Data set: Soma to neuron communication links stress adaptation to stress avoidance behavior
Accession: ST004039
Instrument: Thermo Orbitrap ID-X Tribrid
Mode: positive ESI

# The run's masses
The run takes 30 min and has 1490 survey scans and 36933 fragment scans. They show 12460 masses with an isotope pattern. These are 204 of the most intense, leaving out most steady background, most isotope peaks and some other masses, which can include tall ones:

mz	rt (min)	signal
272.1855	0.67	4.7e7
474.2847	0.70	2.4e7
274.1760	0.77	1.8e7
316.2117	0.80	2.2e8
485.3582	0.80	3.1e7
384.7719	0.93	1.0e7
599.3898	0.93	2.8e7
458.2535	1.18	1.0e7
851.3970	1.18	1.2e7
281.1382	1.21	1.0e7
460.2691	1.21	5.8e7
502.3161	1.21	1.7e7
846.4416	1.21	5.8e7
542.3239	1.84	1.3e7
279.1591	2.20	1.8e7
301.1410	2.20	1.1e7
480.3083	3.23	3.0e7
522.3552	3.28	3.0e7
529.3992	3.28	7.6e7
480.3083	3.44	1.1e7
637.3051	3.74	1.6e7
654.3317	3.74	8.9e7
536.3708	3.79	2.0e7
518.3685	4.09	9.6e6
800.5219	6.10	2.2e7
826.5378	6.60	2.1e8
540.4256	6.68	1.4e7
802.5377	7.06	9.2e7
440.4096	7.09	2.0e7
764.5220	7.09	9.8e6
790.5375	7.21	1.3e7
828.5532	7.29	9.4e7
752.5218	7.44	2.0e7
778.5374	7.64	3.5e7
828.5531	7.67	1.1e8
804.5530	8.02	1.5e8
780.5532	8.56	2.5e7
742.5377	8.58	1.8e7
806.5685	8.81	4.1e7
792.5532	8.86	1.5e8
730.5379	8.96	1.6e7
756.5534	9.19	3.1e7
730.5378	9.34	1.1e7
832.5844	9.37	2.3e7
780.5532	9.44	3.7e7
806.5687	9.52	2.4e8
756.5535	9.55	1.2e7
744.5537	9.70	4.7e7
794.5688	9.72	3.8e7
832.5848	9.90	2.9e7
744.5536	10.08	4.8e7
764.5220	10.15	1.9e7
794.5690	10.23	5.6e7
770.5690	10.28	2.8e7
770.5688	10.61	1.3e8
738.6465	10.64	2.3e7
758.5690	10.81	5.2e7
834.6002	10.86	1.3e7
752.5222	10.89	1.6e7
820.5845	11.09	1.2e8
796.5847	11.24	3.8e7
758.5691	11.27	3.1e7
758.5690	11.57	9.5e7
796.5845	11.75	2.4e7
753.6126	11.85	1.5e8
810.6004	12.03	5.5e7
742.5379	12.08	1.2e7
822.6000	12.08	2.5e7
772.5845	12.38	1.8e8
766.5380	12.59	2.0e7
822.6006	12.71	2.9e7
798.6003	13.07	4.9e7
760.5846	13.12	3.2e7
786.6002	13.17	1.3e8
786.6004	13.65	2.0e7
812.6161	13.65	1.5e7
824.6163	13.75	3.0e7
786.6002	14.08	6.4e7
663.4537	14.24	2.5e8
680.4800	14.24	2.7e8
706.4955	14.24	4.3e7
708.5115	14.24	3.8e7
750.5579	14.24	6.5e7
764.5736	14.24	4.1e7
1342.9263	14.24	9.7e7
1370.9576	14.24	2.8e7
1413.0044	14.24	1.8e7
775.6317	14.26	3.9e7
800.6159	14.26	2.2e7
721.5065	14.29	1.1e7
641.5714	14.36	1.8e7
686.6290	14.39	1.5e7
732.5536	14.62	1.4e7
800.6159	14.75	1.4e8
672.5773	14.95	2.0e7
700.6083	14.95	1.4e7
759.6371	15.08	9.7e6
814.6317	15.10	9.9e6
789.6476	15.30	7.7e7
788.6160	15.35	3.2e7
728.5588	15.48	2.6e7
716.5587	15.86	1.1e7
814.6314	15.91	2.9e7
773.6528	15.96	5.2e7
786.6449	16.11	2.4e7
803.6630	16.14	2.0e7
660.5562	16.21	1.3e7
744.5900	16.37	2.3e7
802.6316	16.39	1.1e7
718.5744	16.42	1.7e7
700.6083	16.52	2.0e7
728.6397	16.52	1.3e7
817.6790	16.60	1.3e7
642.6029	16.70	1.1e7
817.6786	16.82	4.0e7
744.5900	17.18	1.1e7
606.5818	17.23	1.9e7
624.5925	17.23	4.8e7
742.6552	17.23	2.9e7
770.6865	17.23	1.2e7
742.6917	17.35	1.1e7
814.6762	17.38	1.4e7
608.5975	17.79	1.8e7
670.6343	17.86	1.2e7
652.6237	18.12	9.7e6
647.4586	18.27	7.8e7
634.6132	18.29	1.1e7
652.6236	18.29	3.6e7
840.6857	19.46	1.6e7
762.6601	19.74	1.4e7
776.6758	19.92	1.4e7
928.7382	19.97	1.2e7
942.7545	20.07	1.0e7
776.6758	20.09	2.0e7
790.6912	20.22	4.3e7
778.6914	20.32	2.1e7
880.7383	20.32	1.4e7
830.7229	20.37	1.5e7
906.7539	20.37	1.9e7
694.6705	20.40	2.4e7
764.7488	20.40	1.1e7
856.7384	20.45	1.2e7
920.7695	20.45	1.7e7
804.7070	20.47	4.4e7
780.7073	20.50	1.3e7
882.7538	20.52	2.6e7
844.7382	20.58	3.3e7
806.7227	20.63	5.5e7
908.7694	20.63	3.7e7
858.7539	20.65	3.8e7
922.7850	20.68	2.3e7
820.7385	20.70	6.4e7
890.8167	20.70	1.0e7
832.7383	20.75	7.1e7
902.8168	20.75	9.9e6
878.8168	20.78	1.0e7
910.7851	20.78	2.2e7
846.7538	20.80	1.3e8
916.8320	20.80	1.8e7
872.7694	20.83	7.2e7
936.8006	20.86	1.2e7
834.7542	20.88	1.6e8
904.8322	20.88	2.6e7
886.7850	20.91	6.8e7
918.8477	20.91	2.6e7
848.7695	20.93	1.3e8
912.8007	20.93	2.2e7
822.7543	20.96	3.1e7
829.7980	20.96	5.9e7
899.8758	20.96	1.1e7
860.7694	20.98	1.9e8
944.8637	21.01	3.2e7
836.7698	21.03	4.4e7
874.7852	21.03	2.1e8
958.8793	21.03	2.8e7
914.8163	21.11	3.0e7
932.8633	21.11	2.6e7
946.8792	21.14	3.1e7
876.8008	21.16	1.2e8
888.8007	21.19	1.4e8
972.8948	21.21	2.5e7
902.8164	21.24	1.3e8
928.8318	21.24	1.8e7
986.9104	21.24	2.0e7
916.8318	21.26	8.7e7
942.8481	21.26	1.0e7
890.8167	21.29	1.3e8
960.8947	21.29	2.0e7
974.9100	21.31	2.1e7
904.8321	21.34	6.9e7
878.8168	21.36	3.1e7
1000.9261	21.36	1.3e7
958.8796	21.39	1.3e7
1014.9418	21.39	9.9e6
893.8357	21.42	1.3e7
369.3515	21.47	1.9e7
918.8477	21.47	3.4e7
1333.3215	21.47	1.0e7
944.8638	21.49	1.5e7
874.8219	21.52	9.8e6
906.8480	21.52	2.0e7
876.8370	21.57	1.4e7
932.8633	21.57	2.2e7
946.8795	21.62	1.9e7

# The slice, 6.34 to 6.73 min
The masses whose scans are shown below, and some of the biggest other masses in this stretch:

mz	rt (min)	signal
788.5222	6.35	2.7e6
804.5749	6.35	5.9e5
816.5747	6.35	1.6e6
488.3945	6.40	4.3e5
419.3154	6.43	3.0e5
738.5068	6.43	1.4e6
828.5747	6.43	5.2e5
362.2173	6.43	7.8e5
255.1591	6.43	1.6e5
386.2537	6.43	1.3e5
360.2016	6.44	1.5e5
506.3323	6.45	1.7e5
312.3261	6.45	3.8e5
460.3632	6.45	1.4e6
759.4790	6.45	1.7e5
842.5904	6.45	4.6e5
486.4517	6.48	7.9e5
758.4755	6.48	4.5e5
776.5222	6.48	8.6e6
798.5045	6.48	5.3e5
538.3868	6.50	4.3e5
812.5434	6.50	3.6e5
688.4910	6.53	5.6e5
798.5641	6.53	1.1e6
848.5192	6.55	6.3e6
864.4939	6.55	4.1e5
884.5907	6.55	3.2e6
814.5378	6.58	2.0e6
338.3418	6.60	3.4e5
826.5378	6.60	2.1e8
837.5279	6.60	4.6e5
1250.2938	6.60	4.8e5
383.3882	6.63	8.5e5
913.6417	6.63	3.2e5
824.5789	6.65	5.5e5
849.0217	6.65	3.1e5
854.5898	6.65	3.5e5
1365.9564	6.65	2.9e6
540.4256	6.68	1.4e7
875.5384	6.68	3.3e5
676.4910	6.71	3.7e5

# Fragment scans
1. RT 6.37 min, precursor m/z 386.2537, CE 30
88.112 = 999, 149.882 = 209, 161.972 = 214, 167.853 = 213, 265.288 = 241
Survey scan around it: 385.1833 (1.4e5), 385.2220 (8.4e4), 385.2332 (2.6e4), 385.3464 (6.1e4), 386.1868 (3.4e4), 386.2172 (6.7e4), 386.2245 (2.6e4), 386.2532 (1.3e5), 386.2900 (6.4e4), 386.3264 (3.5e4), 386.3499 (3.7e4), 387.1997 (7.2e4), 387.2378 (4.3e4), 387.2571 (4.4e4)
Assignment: Ion formula C20H36NO6+; adduct and structure open. This scan alone may not settle the call. The spectrum may be mixed.

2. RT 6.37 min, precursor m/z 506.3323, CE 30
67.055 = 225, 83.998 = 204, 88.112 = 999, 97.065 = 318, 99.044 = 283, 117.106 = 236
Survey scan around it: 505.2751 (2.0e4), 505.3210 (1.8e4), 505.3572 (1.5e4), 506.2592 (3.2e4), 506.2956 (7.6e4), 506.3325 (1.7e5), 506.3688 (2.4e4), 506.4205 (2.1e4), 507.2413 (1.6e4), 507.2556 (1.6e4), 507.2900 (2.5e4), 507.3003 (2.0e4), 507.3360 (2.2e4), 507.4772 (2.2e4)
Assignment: Ranked ion formulas (unconfirmed): C25H48NO9+ 0.75. Assuming C25H48NO9+: assigned ions: 99.044 C5H7O2+, 97.065 C6H9O+, 67.055 C5H7+.

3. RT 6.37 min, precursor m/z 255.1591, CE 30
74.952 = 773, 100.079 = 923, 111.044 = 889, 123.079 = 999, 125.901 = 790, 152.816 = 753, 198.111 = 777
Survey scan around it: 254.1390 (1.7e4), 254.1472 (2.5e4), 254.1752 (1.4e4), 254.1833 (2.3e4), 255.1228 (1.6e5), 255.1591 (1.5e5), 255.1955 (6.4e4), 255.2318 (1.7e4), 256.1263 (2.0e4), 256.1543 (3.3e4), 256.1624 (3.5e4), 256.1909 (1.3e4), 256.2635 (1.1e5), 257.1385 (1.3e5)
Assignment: Ion formula C14H23O4+; adduct and structure open. This scan alone may not settle the call. Some main peaks are unassigned, so the spectrum may be mixed. The spectrum may be mixed.

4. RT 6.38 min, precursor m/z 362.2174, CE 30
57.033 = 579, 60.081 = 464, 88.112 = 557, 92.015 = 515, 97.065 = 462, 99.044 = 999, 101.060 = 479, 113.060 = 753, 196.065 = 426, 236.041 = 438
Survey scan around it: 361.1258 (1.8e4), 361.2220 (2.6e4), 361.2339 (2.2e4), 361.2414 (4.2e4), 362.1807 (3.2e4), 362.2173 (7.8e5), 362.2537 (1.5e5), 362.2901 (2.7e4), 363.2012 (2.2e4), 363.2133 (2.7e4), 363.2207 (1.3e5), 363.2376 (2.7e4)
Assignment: Tentative composition C17H32NO7+.
Peak formulas, by exact mass:
- m/z 113.060 C6H9O2+
- m/z 101.060 C5H9O2+
- m/z 99.044 C5H7O2+
- m/z 97.065 C6H9O+
- m/z 57.033 C3H5O+

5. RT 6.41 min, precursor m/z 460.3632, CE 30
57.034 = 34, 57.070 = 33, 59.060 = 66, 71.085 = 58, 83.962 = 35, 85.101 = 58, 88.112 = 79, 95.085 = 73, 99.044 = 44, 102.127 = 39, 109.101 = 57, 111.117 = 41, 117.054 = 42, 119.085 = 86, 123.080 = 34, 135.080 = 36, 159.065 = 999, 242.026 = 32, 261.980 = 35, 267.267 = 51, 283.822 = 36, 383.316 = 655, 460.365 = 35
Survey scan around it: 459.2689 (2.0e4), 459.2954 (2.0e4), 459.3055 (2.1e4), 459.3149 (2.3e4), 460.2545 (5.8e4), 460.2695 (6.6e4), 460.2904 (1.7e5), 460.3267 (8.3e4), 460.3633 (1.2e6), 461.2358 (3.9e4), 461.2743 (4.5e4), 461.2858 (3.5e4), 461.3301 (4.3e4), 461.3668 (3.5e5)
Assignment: Tentative composition C25H50NO6+.
Peak formulas, by exact mass:
- m/z 460.365 C25H50NO6+ precursor
- m/z 383.316 C23H43O4+ (C2H7NO2 lost)
- m/z 267.267 C18H35O+
- m/z 159.065 C7H11O4+
- m/z 119.085 C9H11+
- m/z 117.054 C5H9O3+
- m/z 111.117 C8H15+
- m/z 109.101 C8H13+
- m/z 99.044 C5H7O2+
- m/z 95.085 C7H11+
- m/z 85.101 C6H13+
- m/z 71.085 C5H11+

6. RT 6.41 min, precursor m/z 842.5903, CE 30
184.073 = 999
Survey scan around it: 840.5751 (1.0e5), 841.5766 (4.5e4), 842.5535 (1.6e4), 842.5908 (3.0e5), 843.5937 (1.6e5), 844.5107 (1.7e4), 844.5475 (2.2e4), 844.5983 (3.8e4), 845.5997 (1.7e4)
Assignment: Ion C46H85NO10P+, likely [M+H]+ of C46H84NO10P; structure open. Class: Glycerophospholipids.
Peak formulas, by exact mass:
- m/z 184.073 C5H15NO4P+

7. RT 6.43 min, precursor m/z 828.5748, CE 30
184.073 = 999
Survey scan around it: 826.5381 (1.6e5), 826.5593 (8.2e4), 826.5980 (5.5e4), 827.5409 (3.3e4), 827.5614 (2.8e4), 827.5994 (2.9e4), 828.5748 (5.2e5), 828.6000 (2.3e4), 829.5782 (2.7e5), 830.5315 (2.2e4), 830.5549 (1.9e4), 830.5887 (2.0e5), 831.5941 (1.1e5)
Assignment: Tentative composition C45H83NO10P+.
Peak formulas, by exact mass:
- m/z 184.073 C5H15NO4P+

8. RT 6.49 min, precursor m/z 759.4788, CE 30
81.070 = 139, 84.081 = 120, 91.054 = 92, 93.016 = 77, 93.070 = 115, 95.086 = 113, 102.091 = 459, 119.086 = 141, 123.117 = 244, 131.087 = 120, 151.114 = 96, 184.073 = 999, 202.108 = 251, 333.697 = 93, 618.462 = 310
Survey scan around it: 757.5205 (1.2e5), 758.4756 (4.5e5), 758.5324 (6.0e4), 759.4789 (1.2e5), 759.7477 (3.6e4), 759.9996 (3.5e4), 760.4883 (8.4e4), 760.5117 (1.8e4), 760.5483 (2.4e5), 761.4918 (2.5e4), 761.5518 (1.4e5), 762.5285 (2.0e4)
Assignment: Tentative composition C43H69NO8P+. What was isolated is the M+1 isotope of that ion.

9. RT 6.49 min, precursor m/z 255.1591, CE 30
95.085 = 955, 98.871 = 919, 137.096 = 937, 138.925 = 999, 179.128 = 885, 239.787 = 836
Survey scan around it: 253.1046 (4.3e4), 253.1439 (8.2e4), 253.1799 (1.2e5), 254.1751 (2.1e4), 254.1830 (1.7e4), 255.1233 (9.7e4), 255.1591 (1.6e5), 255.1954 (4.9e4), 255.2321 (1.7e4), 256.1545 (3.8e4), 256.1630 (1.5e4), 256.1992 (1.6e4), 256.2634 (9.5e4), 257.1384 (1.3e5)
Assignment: Ion formula C14H23O4+; adduct and structure open. This scan alone may not settle the call. The spectrum may be mixed.
Peak formulas, by exact mass:
- m/z 179.128 C8H19O4+ (C6H4 lost)
- m/z 137.096 C9H13O+
- m/z 95.085 C7H11+

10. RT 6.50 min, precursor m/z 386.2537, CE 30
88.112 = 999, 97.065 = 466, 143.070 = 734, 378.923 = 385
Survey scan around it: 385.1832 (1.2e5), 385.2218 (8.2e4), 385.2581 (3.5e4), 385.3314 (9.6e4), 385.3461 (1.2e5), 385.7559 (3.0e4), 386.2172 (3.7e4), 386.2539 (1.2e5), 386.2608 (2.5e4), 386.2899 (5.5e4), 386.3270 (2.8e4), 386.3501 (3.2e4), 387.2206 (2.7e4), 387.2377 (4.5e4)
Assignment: Tentative composition C20H36NO6+. The spectrum may be mixed.
Peak formulas, by exact mass:
- m/z 143.070 C7H11O3+
- m/z 97.065 C6H9O+
- m/z 88.112 C5H14N+
Chance of each structure for C20H35NO6 [M+H]+:
- CCCCCCCCNC(=O)C1OC2OC(C)(C)OC2C2OC(C)(C)OC12 (12%)
- none of these (88%)

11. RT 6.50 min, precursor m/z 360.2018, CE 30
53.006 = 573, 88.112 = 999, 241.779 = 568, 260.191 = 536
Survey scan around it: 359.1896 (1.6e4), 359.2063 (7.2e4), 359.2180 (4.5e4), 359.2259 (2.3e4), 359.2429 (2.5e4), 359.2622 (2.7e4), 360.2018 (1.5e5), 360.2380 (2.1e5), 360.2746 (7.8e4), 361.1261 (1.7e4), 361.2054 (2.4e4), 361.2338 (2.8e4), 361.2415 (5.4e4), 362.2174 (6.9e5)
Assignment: Tentative composition C17H30NO7+. Another ion of the same compound would help confirm this. Some main peaks are unassigned, so the spectrum may be mixed. The spectrum may be mixed.

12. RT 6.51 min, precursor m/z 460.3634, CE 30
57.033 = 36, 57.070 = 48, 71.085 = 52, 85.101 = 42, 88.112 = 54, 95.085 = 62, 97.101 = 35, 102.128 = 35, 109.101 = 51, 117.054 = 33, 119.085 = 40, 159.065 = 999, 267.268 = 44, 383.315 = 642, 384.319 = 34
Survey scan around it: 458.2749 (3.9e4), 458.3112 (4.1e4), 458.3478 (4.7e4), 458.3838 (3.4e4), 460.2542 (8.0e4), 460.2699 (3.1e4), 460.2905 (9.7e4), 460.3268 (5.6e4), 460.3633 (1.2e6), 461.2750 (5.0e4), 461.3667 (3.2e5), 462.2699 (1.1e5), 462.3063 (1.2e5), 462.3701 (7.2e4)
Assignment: Ion formula C25H50NO6+; adduct and structure open.
Peak formulas, by exact mass:
- m/z 383.315 C23H43O4+ (C2H7NO2 lost)
- m/z 267.268 C18H35O+
- m/z 159.065 C7H11O4+
- m/z 119.085 C9H11+
- m/z 109.101 C8H13+
- m/z 95.085 C7H11+
- m/z 85.101 C6H13+
- m/z 71.085 C5H11+
- m/z 57.070 C4H9+

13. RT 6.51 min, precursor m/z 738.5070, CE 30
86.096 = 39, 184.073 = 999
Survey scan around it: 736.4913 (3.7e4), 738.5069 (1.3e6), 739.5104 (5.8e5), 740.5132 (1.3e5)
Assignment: Ion C41H73NO8P+, likely [M+H]+ of C41H72NO8P; structure open.
Peak formulas, by exact mass:
- m/z 184.073 C5H15NO4P+

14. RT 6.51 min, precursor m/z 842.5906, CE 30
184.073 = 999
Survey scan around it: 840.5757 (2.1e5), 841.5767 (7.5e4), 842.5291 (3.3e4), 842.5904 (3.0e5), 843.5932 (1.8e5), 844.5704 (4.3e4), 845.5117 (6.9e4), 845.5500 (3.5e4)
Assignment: Ion C46H85NO10P+, likely [M+H]+ of C46H84NO10P; structure open. Class: Glycerophospholipids.
Peak formulas, by exact mass:
- m/z 184.073 C5H15NO4P+

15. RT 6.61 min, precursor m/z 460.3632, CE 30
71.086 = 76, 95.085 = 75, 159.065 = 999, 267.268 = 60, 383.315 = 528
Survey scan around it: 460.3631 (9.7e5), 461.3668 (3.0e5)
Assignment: Ion formula C25H50NO6+; adduct and structure open.
Peak formulas, by exact mass:
- m/z 383.315 C23H43O4+ (C2H7NO2 lost)
- m/z 267.268 C18H35O+
- m/z 159.065 C7H11O4+
- m/z 95.085 C7H11+
- m/z 71.086 C5H11+

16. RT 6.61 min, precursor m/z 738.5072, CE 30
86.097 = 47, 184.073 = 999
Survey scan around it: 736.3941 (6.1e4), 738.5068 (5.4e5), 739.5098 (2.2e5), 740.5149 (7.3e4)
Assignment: Ion C41H73NO8P+, likely [M+H]+ of C41H72NO8P; structure open.
Peak formulas, by exact mass:
- m/z 184.073 C5H15NO4P+
- m/z 86.097 C5H12N+

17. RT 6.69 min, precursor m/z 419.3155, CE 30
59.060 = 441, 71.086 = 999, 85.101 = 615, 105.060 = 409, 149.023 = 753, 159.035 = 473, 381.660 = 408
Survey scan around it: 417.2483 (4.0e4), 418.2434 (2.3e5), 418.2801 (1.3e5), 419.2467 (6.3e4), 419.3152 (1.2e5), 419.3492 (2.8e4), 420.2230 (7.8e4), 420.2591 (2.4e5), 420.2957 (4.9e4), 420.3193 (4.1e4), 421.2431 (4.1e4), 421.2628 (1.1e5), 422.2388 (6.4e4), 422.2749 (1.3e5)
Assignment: Ion C26H43O4+, likely [M+H]+ of C26H42O4; structure open.
Peak formulas, by exact mass:
- m/z 149.023 C8H5O3+
- m/z 85.101 C6H13+
- m/z 71.086 C5H11+

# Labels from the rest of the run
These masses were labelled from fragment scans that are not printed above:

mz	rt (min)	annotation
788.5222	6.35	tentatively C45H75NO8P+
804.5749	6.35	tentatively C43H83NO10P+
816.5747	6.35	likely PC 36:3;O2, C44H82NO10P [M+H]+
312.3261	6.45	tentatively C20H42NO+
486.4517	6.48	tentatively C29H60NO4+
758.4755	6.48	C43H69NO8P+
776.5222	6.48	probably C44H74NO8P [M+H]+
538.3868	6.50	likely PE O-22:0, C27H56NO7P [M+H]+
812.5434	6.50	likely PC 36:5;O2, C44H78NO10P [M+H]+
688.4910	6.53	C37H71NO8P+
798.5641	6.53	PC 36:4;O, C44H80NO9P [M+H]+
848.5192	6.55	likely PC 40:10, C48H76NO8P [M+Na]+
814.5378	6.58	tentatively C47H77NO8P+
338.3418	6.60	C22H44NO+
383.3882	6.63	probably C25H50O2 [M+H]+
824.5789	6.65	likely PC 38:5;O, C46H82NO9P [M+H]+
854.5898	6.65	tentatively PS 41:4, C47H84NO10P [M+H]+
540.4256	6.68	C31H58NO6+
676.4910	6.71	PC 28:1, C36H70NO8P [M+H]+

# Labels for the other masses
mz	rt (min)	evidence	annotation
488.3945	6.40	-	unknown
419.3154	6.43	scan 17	probably C26H42O4 [M+H]+
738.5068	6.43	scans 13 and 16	probably C41H72NO8P [M+H]+
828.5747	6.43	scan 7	tentatively C45H83NO10P+
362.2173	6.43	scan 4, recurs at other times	tentatively C17H32NO7+ (perhaps background, or a peak's tail)
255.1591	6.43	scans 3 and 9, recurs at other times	probably C14H23O4+ (the spectrum may be mixed) (perhaps background, or a peak's tail)
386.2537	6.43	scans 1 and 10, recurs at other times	probably C20H36NO6+ (the spectrum may be mixed) (perhaps background, or a peak's tail)
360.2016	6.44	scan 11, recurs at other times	tentatively C17H30NO7+ (the spectrum may be mixed) (perhaps background, or a peak's tail)
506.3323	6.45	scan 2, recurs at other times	unknown (perhaps background, or a peak's tail)
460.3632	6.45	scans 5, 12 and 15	tentatively C25H50NO6+
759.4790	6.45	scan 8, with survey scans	probably an isotope peak of 758.4755
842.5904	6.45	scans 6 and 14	probably C46H84NO10P [M+H]+
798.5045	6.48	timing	probably [M+Na]+ of the molecule that gives 776.5222 (C44H74NO8P)
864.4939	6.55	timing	probably [M+K]+ of the molecule that gives 848.5192 (likely PC 40:10)
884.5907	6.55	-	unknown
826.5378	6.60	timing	probably [M+H]+ of the molecule that gives 848.5192 (likely PC 40:10)
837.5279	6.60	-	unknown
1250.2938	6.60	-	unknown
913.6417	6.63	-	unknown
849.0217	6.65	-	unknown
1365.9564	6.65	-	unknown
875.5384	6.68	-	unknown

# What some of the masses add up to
- At 6.48 min, 2 masses probably come from one molecule, C44H74NO8P: 776.5222 [M+H]+ and 798.5045 [M+Na]+.
- At 6.55 min, 3 masses probably come from one molecule, likely PC 40:10 (C48H76NO8P): 848.5192 [M+Na]+, 826.5378 [M+H]+ and 864.4939 [M+K]+.